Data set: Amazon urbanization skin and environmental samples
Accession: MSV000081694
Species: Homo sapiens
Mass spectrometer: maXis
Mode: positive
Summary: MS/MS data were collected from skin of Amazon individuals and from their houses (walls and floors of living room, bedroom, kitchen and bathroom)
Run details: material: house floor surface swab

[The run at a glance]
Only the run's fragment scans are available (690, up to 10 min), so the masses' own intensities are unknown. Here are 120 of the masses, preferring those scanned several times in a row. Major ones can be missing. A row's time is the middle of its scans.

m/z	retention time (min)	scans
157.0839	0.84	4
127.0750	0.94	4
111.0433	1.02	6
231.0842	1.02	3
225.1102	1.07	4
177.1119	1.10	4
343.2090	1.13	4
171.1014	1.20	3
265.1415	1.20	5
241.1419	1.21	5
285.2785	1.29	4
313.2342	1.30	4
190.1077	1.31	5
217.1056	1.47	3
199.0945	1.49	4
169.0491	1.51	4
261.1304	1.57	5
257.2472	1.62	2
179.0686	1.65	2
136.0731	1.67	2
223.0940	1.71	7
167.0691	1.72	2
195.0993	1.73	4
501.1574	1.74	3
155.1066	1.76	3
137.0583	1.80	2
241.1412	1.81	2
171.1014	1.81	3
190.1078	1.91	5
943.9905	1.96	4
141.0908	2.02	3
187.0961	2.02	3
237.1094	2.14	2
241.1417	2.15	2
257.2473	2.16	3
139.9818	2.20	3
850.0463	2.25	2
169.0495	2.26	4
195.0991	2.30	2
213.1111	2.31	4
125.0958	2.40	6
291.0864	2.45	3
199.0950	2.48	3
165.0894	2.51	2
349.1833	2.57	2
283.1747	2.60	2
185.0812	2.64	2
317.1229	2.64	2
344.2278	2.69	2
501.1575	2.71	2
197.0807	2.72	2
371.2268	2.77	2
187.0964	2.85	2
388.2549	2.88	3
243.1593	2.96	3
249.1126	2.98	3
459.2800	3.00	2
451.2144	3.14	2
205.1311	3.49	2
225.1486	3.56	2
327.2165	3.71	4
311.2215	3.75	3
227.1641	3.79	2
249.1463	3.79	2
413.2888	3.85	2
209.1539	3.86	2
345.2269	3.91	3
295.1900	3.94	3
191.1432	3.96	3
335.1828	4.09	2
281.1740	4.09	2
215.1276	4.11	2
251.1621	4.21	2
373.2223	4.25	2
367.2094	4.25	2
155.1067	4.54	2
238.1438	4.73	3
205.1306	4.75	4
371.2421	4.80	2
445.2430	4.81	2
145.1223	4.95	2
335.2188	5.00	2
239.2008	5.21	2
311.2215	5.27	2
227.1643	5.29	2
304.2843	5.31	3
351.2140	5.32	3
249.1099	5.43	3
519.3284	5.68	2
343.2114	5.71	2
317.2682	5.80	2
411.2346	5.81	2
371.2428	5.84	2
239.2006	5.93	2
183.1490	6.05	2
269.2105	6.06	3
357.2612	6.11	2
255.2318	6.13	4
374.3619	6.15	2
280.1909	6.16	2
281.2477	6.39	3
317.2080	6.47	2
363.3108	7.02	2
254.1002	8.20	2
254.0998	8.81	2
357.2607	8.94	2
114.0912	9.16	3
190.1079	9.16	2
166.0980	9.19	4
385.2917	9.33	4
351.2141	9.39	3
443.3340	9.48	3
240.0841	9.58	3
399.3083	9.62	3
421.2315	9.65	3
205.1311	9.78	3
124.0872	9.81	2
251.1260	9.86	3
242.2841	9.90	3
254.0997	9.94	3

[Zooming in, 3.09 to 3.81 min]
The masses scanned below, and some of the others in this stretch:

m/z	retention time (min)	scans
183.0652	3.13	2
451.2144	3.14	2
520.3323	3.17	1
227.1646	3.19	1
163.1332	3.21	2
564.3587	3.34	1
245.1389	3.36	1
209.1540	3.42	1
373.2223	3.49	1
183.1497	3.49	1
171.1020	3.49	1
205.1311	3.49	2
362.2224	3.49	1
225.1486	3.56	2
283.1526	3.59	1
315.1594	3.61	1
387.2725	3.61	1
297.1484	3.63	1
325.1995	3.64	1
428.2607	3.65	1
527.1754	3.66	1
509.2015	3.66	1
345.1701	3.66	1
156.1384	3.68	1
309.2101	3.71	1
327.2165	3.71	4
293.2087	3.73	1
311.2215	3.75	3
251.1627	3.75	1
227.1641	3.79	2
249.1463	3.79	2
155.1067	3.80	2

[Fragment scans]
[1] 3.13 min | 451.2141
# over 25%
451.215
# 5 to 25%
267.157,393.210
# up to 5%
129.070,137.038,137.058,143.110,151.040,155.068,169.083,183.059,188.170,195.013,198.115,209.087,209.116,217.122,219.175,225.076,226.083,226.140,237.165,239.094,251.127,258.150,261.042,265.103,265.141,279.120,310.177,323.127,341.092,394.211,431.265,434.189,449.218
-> Neutral losses: NH3 to 434.189. Fragments with one fitting formula: 129.070 C10H9+.

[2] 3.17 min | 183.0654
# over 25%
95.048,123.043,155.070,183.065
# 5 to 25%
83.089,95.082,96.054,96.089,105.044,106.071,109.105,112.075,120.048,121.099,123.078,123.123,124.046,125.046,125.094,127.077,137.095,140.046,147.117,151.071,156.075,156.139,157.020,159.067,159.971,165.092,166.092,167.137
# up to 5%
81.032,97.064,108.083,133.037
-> [M+H]+ of C9H10O4; a weak lead is Syringaldehyde, COc1cc(C=O)cc(OC)c1O or something close to it.
Peaks: 183.065 precursor; 155.070 C8H11O3+ (loss of CO); 140.046 C7H8O3+•; 123.043 C7H7O2+ (loss of C2H4O2); 95.048 C6H7O+ (loss of C3H4O3); 81.032 C5H5O+
Possible structures for C9H10O4 [M+H]+ (probability): Syringaldehyde, COc1cc(C=O)cc(OC)c1O 32%; 2-hydroxy-4,6-dimethoxybenzaldehyde, COc1cc(O)c(C=O)c(OC)c1 5%; 4,5-dihydroxy-2-methoxy-3-methylbenzaldehyde, COc1c(C=O)cc(O)c(O)c1C 4%; something else 59%

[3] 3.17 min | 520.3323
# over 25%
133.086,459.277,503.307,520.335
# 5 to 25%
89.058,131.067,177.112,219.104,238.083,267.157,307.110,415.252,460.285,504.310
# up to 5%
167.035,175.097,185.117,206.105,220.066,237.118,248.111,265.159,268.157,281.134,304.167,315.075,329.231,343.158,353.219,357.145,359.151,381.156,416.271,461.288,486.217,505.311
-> undecaethylene glycol, OCCOCCOCCOCCOCCOCCOCCOCCOCCOCCOCCO; C22H46O12, [M+NH4]+. No standard was run. Likely class: Organooxygen compounds.
Peaks: 520.335 precursor; 503.307 C22H47O12+ (loss of NH3); 459.277 C20H43O11+ (loss of C2H7NO); 415.252 C18H39O10+; 265.159 C19H21O+; 248.111 C10H18NO6+; 238.083 C12H14O5+•; 219.104 C16H13N+•; 185.117 C10H17O3+; 177.112 C8H17O4+; 175.097 C8H15O4+; 167.035 C8H7O4+; 133.086 C6H13O3+
Possible structures for C22H46O12 [M+NH4]+ (probability): undecaethylene glycol, OCCOCCOCCOCCOCCOCCOCCOCCOCCOCCOCCO 98%; something else 2%

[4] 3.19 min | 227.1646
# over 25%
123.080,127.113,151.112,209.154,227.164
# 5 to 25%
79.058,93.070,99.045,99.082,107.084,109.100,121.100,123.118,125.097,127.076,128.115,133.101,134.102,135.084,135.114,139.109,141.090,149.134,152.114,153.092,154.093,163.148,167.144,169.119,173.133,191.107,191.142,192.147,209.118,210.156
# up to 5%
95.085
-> The ion is C13H23O3+.
Peaks: 227.164 precursor; 209.154 C13H21O2+ (loss of H2O); 191.142 C13H19O+ (loss of 2 H2O); 173.133 C13H17+ (loss of 3 H2O); 167.144 C11H19O+ (loss of C2H4O2); 163.148 C12H19+ (loss of CH2O2 + H2O); 153.092 C9H13O2+ (loss of C4H10O); 151.112 C10H15O+ (loss of C3H8O2); 141.090 C8H13O2+ (loss of C5H10O); 133.101 C10H13+; 127.113 C8H15O+; 127.076 C7H11O2+; 125.097 C8H13O+; 123.080 C8H11O+; 121.100 C9H13+; 109.100 C8H13+; 99.045 C5H7O2+; 95.085 C7H11+; 93.070 C7H9+

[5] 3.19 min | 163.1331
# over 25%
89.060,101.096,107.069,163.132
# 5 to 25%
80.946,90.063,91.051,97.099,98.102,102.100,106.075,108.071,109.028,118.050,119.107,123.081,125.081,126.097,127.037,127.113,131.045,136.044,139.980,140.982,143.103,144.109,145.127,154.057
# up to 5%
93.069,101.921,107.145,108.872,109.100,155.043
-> Ion C8H19O3+, likely [M+H]+ of C8H18O3; structure open.

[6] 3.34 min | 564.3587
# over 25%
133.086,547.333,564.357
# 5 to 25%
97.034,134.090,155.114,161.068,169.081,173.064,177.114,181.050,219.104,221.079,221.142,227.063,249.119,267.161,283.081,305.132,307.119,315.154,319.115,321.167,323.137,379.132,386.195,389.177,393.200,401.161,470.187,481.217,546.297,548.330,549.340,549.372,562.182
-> Ion formula probably C24H54NO13+.

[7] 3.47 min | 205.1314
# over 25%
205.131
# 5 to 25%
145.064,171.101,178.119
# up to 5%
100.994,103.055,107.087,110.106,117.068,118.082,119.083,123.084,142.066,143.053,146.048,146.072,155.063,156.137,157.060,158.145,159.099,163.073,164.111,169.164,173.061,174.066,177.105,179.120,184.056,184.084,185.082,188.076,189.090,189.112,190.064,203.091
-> Ion formula probably C10H18N2NaO+. This ion alone may not settle the call.

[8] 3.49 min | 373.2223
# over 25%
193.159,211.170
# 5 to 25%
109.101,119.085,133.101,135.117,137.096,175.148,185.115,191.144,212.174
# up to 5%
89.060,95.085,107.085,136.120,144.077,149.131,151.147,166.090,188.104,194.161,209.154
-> [M+H]+ of C19H32O7; a weak lead is CC1=C(CCC(C)OC2OC(CO)C(O)C(O)C2O)C(C)(C)CC(=O)C1 or something close to it.
Peaks: 211.170 C13H23O2+; 209.154 C13H21O2+; 193.159 C13H21O+; 191.144 C13H19O+; 175.148 C13H19+; 137.096 C9H13O+; 135.117 C10H15+; 133.101 C10H13+; 119.085 C9H11+; 109.101 C8H13+

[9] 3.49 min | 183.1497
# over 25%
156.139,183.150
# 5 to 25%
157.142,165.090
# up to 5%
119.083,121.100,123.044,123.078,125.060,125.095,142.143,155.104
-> Ion C10H19N2O+, likely [M+H]+ of C10H18N2O; structure open. A better scan would help confirm this.
Peaks: 183.150 precursor; 156.139 C9H18NO+ (loss of HCN)

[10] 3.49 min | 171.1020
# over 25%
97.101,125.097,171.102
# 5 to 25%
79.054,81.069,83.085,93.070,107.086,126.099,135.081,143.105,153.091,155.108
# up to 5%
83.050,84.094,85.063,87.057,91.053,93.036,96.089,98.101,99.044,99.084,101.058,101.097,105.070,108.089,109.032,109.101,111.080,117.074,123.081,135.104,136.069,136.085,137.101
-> The ion is C9H15O3+.
Peaks: 171.102 precursor; 153.091 C9H13O2+ (loss of H2O); 135.081 C9H11O+ (loss of 2 H2O); 125.097 C8H13O+ (loss of CH2O2); 109.101 C8H13+ (loss of CH2O3); 107.086 C8H11+ (loss of CH2O2 + H2O); 105.070 C8H9+; 97.101 C7H13+ (loss of C2H2O3); 93.070 C7H9+ (loss of C2H6O3); 83.085 C6H11+ (loss of C3H4O3); 79.054 C6H7+ (loss of C3H8O3)

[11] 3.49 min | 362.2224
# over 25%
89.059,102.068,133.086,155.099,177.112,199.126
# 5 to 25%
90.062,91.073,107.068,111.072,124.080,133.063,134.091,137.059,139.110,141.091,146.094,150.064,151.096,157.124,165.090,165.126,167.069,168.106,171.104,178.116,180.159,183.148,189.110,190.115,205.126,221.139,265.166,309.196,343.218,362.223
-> Fragments with one fitting formula: 89.059 C4H9O2+.

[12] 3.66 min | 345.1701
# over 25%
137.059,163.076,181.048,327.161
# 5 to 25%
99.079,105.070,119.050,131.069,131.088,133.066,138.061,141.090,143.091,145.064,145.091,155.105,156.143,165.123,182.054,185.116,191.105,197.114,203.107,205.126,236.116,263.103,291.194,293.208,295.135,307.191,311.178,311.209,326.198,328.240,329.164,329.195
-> The ion is C20H25O5+.
Peaks: 327.161 C20H23O4+ (loss of H2O); 203.107 C13H15O2+; 185.116 C10H17O3+; 181.048 C9H9O4+; 163.076 C10H11O2+; 145.064 C10H9O+; 141.090 C8H13O2+; 137.059 C8H9O2+; 133.066 C9H9O+; 119.050 C8H7O+; 105.070 C8H9+; 99.079 C6H11O+
Possible structures (probability): Secoisolariciresinol, COc1cc(CC(CO)C(CO)Cc2ccc(O)c(OC)c2)ccc1O as [M+H-H2O]+ 8%; 3,4-Divanillyltetrahydrofuran, COc1cc(CC2COCC2Cc2ccc(O)c(OC)c2)ccc1O as [M+H]+ 8%; something else 84%

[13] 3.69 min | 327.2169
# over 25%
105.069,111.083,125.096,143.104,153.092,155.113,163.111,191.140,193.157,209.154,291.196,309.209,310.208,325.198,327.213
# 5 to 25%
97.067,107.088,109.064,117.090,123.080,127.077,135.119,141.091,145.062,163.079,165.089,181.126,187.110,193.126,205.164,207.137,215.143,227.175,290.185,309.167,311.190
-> The ion is C18H31O5+.

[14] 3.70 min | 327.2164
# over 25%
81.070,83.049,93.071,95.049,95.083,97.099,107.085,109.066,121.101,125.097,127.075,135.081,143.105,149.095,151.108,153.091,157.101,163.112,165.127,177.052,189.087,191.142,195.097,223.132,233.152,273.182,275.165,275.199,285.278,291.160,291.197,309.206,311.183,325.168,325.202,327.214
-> Ion formula probably C18H31O5+.

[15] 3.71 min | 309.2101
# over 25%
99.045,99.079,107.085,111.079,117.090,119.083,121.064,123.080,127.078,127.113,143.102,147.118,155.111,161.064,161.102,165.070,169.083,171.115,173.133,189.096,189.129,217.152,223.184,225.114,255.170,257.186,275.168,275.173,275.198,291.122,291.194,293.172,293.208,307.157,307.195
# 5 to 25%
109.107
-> Fragments with one fitting formula: 173.133 C13H17+, 147.118 C11H15+, 107.085 C8H11+, 99.045 C5H7O2+.

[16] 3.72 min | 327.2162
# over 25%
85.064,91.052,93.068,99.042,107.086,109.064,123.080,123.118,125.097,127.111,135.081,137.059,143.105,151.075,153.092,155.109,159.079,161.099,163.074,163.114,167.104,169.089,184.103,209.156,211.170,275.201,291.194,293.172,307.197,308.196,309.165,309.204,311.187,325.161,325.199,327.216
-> Ion formula probably C18H31O5+.

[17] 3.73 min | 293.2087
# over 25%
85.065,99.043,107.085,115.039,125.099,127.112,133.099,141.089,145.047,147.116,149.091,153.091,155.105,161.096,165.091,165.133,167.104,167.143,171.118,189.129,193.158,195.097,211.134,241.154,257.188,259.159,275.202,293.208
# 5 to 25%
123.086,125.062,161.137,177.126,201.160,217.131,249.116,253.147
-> Neutral losses: 2 H2O to 257.188. Fragments with one fitting formula: 115.039 C5H7O3+.

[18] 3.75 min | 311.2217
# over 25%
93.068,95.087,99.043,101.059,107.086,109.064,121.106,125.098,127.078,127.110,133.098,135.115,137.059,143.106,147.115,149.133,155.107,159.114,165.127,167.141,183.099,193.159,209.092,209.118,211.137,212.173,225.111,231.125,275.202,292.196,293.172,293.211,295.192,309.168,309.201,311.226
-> The ion is C18H31O4+.

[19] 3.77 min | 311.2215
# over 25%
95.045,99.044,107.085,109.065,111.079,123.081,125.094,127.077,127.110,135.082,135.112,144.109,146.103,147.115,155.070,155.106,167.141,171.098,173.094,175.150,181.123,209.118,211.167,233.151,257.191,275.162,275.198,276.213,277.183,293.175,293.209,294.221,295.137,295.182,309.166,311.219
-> Neutral losses: H2O to 293.209. Fragments with one fitting formula: 135.112 C5H15N2O2+, 107.085 C8H11+.

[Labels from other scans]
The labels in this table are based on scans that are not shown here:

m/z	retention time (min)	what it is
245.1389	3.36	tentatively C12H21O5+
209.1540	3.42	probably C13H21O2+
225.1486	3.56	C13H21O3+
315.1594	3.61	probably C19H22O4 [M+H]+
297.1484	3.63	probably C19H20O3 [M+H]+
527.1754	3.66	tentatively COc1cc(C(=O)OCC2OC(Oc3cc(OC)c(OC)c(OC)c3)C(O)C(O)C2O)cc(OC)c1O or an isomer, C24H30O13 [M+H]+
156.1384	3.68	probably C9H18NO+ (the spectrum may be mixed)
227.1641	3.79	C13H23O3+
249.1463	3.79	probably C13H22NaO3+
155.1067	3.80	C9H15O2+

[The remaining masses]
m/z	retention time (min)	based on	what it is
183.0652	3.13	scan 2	tentatively Syringaldehyde or an isomer, C9H10O4 [M+H]+
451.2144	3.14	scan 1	unknown
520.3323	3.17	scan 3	undecaethylene glycol, C22H46O12 [M+NH4]+, usually a lab contaminant
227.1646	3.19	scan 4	C13H23O3+
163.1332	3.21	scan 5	probably C8H18O3 [M+H]+
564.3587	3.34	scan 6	tentatively C24H54NO13+
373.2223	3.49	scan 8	tentatively CC1=C(CCC(C)OC2OC(CO)C(O)C(O)C2O)C(C)(C)CC(=O)C1 or an isomer, C19H32O7 [M+H]+
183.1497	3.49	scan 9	probably C10H18N2O [M+H]+
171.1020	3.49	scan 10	C9H15O3+
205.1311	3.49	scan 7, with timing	probably [M+Na]+ of the molecule that gives 183.1497 (C10H18N2O)
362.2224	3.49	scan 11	unknown
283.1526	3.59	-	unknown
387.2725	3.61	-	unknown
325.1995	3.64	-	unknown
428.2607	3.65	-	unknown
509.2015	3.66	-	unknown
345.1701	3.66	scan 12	C20H25O5+
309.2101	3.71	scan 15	unknown
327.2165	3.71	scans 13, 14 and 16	probably C18H31O5+
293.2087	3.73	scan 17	unknown
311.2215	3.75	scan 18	probably C18H31O4+
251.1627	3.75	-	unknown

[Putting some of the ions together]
- At 3.49 min, 2 masses probably come from one molecule, C10H18N2O: 183.1497 [M+H]+ and 205.1311 [M+Na]+.